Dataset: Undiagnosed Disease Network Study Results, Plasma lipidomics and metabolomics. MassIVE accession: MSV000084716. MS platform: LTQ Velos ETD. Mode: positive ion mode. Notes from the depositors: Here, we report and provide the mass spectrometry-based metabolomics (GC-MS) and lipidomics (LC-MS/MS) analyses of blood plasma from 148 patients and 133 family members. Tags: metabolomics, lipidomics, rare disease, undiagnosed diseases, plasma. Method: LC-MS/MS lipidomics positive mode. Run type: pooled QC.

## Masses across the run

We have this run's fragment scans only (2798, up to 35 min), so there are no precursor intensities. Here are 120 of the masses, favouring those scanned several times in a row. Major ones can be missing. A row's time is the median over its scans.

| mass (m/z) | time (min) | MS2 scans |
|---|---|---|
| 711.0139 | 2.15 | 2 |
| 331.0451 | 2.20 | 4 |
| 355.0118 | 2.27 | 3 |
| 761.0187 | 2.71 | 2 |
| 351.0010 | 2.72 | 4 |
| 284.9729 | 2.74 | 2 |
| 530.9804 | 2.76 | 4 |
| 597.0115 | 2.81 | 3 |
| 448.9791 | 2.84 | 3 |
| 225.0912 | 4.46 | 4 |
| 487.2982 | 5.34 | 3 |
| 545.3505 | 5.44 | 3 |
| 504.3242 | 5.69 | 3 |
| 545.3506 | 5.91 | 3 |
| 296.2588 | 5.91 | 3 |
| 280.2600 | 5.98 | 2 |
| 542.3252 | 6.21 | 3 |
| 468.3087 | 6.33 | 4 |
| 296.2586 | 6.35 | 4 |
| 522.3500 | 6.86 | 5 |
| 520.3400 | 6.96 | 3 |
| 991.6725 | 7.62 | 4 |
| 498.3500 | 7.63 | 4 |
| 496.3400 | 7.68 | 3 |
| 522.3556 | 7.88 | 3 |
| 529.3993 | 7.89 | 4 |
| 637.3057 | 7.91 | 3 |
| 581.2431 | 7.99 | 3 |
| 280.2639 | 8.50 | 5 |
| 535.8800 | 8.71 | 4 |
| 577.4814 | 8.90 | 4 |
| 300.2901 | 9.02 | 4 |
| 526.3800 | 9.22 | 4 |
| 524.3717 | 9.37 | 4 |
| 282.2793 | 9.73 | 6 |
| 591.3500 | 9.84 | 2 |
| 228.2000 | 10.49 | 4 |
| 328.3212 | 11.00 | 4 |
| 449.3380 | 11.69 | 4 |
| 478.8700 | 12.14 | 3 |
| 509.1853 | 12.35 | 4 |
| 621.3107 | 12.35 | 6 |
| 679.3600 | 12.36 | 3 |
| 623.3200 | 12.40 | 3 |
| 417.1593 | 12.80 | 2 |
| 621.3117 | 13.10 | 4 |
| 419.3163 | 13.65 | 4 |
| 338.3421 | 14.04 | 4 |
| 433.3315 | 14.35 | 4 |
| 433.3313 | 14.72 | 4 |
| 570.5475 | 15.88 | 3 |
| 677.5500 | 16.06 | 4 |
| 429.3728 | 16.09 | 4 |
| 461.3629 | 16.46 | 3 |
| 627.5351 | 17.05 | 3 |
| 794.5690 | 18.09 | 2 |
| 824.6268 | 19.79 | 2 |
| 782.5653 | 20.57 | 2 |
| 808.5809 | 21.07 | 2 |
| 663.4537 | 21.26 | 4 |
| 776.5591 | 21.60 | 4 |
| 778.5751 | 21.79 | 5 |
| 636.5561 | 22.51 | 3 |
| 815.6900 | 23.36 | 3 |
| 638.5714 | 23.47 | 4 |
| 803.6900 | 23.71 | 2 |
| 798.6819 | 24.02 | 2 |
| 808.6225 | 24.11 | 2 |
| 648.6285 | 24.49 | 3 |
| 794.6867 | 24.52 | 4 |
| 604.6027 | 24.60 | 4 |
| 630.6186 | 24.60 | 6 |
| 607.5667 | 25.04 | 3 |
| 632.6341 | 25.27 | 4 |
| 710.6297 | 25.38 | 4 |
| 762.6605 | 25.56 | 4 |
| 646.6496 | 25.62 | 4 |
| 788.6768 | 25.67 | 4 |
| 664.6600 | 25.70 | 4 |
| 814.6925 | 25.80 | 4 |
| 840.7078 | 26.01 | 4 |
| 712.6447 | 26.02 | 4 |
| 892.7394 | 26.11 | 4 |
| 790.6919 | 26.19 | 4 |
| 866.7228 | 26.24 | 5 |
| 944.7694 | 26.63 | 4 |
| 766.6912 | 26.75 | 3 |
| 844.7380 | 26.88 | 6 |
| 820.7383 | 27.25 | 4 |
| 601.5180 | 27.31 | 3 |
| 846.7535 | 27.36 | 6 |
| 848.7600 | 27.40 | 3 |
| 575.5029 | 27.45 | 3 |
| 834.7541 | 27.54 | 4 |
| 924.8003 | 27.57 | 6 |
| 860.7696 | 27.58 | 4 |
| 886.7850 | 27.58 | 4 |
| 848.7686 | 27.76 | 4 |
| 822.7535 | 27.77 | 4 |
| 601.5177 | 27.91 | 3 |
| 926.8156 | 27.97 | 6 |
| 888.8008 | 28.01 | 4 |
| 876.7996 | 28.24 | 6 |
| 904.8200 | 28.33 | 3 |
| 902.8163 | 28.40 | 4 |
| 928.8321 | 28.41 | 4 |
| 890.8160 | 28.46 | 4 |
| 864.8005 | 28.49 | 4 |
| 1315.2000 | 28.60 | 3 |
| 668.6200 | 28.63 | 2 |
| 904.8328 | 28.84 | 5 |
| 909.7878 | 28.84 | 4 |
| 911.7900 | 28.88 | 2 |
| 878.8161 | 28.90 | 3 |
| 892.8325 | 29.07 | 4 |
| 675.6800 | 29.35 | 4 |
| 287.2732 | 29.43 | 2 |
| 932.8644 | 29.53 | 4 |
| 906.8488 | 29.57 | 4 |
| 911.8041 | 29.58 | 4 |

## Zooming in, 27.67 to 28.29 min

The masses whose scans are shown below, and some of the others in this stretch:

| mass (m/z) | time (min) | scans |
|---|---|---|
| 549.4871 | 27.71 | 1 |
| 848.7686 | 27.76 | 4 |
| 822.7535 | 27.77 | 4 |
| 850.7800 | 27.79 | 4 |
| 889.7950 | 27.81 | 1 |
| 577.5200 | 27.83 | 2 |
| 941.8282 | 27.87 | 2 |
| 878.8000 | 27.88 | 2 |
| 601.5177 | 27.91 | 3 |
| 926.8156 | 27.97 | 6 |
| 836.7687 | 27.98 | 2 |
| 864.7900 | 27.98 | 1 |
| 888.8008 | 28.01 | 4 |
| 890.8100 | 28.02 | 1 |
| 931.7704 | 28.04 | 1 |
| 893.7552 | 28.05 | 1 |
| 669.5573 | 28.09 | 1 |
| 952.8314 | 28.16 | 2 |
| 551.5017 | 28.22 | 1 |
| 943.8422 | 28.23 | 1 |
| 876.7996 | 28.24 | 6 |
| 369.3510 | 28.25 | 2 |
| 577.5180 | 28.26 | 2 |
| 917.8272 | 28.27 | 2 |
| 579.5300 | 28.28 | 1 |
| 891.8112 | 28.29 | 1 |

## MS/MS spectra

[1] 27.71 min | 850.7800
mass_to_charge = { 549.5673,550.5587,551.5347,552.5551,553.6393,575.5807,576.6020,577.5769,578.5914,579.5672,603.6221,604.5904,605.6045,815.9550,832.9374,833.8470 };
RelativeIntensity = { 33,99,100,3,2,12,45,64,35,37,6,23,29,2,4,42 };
Ion formula probably C53H102NO6+. What was isolated is the M+2 isotope of that ion.

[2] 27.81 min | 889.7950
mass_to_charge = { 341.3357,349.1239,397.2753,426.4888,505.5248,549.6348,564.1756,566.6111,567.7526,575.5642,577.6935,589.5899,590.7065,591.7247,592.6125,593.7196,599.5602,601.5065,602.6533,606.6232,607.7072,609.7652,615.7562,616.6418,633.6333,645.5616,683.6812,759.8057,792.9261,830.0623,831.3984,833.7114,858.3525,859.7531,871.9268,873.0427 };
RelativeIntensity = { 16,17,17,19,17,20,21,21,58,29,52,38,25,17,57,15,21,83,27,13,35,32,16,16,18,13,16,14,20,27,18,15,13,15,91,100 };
Ion formula C55H105N2O6+; adduct and structure open. This ion alone may not settle the call.

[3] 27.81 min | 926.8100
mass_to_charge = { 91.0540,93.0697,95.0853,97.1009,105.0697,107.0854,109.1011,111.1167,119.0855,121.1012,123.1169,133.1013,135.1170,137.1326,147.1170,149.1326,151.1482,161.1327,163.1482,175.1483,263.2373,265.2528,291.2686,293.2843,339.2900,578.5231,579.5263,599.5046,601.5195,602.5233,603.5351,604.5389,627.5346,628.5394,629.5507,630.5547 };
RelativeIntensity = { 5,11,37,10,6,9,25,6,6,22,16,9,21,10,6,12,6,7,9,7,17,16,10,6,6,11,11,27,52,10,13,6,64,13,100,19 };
Ion formula probably C59H108NO6+.
Peaks:
91.0540 C7H7+
93.0697 C7H9+
95.0853 C7H11+
97.1009 C7H13+
105.0697 C8H9+
107.0854 C8H11+
109.1011 C8H13+
111.1167 C8H15+
119.0855 C9H11+
121.1012 C9H13+
123.1169 C9H15+
133.1013 C10H13+
135.1170 C10H15+
137.1326 C10H17+
147.1170 C11H15+
149.1326 C11H17+
151.1482 C11H19+
161.1327 C12H17+
163.1482 C12H19+
175.1483 C13H19+
263.2373 C18H31O+
265.2528 C18H33O+
291.2686 C20H35O+
293.2843 C20H37O+
339.2900 C21H39O3+
599.5046 C39H67O4+
601.5195 C39H69O4+
603.5351 C39H71O4+
627.5346 C41H71O4+
629.5507 C41H73O4+

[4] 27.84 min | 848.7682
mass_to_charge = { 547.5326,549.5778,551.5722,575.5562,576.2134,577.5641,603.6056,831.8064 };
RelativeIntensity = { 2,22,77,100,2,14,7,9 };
Ion formula C53H102NO6+; adduct and structure open. This scan alone may not settle the call.

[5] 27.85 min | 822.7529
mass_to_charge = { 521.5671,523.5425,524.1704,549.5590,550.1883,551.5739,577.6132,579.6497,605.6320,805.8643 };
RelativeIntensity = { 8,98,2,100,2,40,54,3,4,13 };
Ion formula probably C51H100NO6+. This scan alone may not settle the call. (p = 0.85).
Peaks:
521.5671 C36H73O+
523.5425 C35H71O2+
549.5590 C37H73O2+
551.5739 C37H75O2+

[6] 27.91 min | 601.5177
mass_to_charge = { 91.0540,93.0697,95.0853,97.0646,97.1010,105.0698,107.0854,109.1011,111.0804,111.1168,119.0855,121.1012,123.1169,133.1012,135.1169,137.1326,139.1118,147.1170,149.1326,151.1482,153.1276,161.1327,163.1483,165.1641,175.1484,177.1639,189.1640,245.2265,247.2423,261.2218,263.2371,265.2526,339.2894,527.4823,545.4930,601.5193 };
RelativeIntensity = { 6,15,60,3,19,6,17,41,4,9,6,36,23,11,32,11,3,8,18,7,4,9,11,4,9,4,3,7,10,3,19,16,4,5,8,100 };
Likely formula C39H70O5 ([M+H-H2O]+, ion C39H69O4+). (p = 0.85).
Peaks:
91.0540 C7H7+
93.0697 C7H9+
95.0853 C7H11+
97.0646 C6H9O+
97.1010 C7H13+
105.0698 C8H9+
107.0854 C8H11+
109.1011 C8H13+
111.0804 C7H11O+
111.1168 C8H15+
119.0855 C9H11+
121.1012 C9H13+
123.1169 C9H15+
133.1012 C10H13+
135.1169 C10H15+
137.1326 C10H17+
139.1118 C9H15O+
147.1170 C11H15+
149.1326 C11H17+
151.1482 C11H19+
153.1276 C10H17O+
161.1327 C12H17+
163.1483 C12H19+
165.1641 C12H21+
175.1484 C13H19+
177.1639 C13H21+
189.1640 C14H21+
245.2265 C18H29+
247.2423 C18H31+
261.2218 C18H29O+
263.2371 C18H31O+
265.2526 C18H33O+
339.2894 C21H39O3+
527.4823 C36H63O2+ (loss of C3H6O2)
545.4930 C36H65O3+ (loss of C3H4O)
601.5193 C39H69O4+ (precursor)

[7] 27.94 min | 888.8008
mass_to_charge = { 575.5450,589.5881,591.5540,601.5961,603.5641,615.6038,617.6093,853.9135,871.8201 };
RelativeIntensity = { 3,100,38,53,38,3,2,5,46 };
Ion formula C56H106NO6+; adduct and structure open. This scan alone may not settle the call.

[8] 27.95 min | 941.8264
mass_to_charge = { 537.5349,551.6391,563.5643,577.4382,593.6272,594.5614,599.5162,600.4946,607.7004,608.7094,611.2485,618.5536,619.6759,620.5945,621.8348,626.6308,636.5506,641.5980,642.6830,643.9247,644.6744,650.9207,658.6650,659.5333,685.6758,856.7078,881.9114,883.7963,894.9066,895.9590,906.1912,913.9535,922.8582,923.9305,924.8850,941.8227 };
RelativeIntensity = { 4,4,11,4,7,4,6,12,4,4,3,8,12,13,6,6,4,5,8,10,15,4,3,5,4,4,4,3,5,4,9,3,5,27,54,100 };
Ion formula probably C59H109N2O6+. This ion alone may not settle the call.

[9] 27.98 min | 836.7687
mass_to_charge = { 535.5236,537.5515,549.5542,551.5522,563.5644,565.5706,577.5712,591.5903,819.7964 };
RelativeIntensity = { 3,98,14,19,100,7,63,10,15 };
Ion formula probably C52H102NO6+. This scan alone may not settle the call.

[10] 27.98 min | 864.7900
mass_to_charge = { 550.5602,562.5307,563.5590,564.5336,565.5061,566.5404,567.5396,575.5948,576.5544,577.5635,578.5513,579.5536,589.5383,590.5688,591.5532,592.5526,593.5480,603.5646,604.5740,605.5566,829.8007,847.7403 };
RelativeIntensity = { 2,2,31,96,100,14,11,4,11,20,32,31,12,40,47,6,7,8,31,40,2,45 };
Ion formula C54H104NO6+; adduct and structure open. What was isolated is the M+2 isotope of that ion.

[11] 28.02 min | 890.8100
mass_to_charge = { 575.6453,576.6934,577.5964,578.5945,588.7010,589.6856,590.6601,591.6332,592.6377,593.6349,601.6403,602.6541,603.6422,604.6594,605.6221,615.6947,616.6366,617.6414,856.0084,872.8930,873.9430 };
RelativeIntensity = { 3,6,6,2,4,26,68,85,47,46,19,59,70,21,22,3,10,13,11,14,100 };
Ion formula probably C56H106NO6+. What was isolated is the M+2 isotope of that ion.

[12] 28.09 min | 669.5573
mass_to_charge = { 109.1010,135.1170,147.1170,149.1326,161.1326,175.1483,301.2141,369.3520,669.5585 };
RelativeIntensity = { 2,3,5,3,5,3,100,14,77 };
Tentatively the lipid CE 18:3 (C45H74O2, [M+Na]+). (p = 0.55).
Peaks:
147.1170 C11H15+
161.1326 C12H17+
301.2141 C18H30NaO2+
369.3520 C27H45+
669.5585 C45H74NaO2+ (precursor)

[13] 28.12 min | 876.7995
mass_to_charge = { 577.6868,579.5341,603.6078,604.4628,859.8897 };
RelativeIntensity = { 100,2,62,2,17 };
Ion formula C55H106NO6+; adduct and structure open. This scan alone may not settle the call.

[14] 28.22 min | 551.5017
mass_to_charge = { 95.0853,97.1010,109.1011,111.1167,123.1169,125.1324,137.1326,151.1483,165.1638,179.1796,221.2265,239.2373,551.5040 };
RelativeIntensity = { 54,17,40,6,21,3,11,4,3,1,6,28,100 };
Ion formula C35H67O4+; adduct and structure open. (p = 1.00). Class: Glycerolipids.
Peaks:
95.0853 C7H11+
97.1010 C7H13+
109.1011 C8H13+
111.1167 C8H15+
123.1169 C9H15+
125.1324 C9H17+
137.1326 C10H17+
151.1483 C11H19+
165.1638 C12H21+
221.2265 C16H29+
239.2373 C16H31O+
551.5040 C35H67O4+ (precursor)

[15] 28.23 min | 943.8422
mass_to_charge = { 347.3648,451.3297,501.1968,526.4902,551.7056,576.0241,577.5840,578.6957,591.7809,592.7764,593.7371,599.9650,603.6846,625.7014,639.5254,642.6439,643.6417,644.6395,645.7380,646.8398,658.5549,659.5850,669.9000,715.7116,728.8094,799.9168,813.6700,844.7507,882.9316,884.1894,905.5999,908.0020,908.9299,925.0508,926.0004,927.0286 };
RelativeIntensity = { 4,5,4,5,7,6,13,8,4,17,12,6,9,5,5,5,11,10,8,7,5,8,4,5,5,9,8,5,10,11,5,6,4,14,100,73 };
Ion formula probably C59H111N2O6+. This ion alone may not settle the call.

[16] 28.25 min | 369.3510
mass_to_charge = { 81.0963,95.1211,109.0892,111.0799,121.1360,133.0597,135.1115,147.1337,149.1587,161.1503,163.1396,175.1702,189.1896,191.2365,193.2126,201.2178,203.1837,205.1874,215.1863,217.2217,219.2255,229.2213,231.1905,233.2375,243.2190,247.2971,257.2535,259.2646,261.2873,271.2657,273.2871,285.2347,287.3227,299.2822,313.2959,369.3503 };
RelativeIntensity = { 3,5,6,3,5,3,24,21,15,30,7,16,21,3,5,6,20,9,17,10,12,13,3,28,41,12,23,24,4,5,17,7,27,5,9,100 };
Ion formula C27H45+; adduct and structure open. This scan alone may not settle the call. Much of the strong signal is not assigned to this ion.

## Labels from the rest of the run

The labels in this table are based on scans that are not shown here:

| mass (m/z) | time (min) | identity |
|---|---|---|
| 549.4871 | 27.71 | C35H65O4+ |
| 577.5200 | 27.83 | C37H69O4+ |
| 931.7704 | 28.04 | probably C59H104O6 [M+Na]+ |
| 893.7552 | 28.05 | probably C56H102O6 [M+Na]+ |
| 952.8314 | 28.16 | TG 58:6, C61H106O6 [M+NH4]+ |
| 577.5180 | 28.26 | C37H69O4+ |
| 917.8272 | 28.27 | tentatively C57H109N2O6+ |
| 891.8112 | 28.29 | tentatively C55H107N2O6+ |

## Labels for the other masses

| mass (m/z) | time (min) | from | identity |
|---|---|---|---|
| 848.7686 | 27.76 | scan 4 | probably C53H102NO6+ |
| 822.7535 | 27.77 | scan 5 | tentatively C51H100NO6+ |
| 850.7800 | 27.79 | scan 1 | perhaps an isotope peak of C53H102NO6+ |
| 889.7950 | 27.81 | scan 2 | probably C55H105N2O6+ |
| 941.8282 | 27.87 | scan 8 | tentatively C59H109N2O6+ |
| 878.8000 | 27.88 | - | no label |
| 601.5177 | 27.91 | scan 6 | probably C39H70O5 [M+H-H2O]+ |
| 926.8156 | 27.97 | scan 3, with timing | probably [M+NH4]+ of the molecule that gives 931.7704 (C59H104O6) |
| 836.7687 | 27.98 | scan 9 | tentatively C52H102NO6+ |
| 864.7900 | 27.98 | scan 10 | perhaps an isotope peak of C54H104NO6+ |
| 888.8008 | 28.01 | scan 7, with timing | probably [M+NH4]+ of the molecule that gives 893.7552 (C56H102O6) |
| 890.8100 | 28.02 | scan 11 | perhaps an isotope peak of C56H106NO6+ |
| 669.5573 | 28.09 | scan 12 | tentatively CE 18:3, C45H74O2 [M+Na]+ |
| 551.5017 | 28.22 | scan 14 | C35H67O4+ |
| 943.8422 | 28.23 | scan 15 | tentatively C59H111N2O6+ |
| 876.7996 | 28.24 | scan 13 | probably C55H106NO6+ |
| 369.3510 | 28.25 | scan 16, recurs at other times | probably C27H45+ (the spectrum may be mixed) (perhaps background, or a peak's tail) |
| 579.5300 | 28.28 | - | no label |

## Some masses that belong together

- At 28.04 min, 2 masses probably come from one molecule, C59H104O6: 931.7704 [M+Na]+ and 926.8156 [M+NH4]+.
- At 28.05 min, 2 masses probably come from one molecule, C56H102O6: 893.7552 [M+Na]+ and 888.8008 [M+NH4]+.